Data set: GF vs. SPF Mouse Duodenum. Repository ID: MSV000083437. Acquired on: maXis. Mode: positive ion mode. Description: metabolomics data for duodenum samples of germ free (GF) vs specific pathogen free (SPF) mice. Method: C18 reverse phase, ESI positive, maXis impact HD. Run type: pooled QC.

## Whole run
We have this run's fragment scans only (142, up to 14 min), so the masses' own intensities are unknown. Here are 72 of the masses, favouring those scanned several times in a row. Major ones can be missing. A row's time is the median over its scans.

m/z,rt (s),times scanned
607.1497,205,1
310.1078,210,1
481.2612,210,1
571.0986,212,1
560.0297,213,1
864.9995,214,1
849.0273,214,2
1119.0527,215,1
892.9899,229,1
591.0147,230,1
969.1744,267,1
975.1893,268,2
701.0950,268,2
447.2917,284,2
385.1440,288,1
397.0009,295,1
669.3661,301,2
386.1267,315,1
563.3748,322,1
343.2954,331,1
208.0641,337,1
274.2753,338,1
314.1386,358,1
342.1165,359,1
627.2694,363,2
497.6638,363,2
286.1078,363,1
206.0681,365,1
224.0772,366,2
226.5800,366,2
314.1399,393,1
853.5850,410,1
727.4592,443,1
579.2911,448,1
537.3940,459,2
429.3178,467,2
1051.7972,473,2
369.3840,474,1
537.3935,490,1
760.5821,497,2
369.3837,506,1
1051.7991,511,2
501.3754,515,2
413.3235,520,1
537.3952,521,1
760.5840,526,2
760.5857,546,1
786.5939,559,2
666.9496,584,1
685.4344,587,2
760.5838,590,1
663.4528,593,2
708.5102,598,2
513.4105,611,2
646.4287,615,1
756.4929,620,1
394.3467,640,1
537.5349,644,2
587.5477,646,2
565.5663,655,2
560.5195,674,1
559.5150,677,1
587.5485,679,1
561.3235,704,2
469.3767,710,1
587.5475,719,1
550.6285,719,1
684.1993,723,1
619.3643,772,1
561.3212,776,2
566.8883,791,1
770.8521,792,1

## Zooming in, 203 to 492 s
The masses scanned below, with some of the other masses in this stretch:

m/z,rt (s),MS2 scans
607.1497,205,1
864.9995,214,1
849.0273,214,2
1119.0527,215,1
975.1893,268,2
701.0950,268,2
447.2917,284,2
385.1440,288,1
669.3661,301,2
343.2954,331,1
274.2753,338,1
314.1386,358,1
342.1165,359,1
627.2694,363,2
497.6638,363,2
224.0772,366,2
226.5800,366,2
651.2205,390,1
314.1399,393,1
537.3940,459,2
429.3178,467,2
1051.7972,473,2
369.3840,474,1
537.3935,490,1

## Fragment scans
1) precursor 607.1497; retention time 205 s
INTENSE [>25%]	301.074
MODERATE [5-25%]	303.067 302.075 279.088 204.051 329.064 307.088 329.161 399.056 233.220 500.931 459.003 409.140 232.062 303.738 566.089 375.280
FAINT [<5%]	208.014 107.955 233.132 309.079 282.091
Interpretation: No confident match or formula.

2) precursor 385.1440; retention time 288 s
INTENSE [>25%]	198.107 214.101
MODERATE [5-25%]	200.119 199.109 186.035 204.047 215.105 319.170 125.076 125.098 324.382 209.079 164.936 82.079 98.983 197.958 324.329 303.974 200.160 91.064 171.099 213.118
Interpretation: Tentative composition C18H21N6O2S+.

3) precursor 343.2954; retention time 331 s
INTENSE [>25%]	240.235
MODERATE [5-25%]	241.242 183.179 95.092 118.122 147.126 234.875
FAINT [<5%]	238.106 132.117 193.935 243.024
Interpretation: Composition C19H39N2O3+; not identified further. A better scan would help confirm this. Some main peaks are unassigned, so the spectrum may be mixed.

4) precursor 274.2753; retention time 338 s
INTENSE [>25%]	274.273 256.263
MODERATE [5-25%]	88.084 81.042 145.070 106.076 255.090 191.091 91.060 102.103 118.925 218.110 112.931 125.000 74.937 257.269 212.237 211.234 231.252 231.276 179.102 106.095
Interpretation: Composition C16H36NO2+; not identified further. A better scan would help confirm this. Some main peaks are unassigned, so the spectrum may be mixed.

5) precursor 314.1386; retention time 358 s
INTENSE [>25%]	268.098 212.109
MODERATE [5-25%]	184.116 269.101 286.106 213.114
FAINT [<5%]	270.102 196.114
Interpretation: Likely Coumarin 314, CCOC(=O)c1cc2cc3c4c(c2oc1=O)CCCN4CCC3 (C18H19NO4, [M+H]+). Another ion of the same compound would help confirm this.
Fragment ions: m/z 286.106 C16H16NO4+ loss of C2H4; m/z 268.098 C16H14NO3+ loss of C2H6O

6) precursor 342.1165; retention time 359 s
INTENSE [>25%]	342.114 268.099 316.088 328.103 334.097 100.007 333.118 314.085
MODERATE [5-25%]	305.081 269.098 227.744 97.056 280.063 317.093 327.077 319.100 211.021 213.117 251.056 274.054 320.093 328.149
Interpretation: Neutral losses: C2H4 to 314.085, C5H8 to 274.054.

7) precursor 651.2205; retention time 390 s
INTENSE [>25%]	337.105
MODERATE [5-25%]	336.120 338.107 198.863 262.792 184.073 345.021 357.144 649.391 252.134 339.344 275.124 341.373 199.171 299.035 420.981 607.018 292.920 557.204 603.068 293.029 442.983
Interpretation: Tentative composition C36H36NaO10+.
Fragment ions: m/z 345.021 C14H10NaO9+; m/z 337.105 C18H18NaO5+; m/z 336.120 C17H20O7+•; m/z 293.029 C13H9O8+

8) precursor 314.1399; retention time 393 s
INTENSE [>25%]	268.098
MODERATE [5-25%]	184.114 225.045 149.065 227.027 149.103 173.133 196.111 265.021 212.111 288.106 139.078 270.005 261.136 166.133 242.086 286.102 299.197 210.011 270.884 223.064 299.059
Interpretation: Tentative composition C18H20NO4+. A better scan would help confirm this.

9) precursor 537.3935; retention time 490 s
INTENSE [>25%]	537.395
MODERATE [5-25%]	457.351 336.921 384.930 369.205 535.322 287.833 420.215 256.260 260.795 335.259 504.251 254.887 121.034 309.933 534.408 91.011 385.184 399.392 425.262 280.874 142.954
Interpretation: Tentative composition C35H53O4+.

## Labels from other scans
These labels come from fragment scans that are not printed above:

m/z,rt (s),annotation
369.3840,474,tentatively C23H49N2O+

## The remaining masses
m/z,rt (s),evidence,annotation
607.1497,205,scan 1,unknown
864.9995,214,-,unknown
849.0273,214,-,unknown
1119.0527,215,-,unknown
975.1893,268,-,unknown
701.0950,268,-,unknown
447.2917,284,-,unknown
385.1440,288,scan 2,tentatively C18H21N6O2S+
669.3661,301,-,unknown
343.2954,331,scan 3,probably C19H39N2O3+ (the spectrum may be mixed)
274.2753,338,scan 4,probably C16H36NO2+ (the spectrum may be mixed)
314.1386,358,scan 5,"likely Coumarin 314, C18H19NO4 [M+H]+, usually a lab contaminant"
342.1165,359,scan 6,unknown
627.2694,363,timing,"probably [2M+H]+ of the molecule that gives 314.1386 (likely Coumarin 314), usually a lab contaminant"
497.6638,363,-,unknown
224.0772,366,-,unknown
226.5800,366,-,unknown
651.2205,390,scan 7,tentatively C36H36NaO10+
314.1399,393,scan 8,tentatively C18H20NO4+
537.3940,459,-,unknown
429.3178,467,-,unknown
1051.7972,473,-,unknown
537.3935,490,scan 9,tentatively C35H53O4+

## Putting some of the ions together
- At 358 s, 2 masses probably come from one molecule, likely Coumarin 314 (C18H19NO4), usually a lab contaminant: 314.1386 [M+H]+ and 627.2694 [2M+H]+.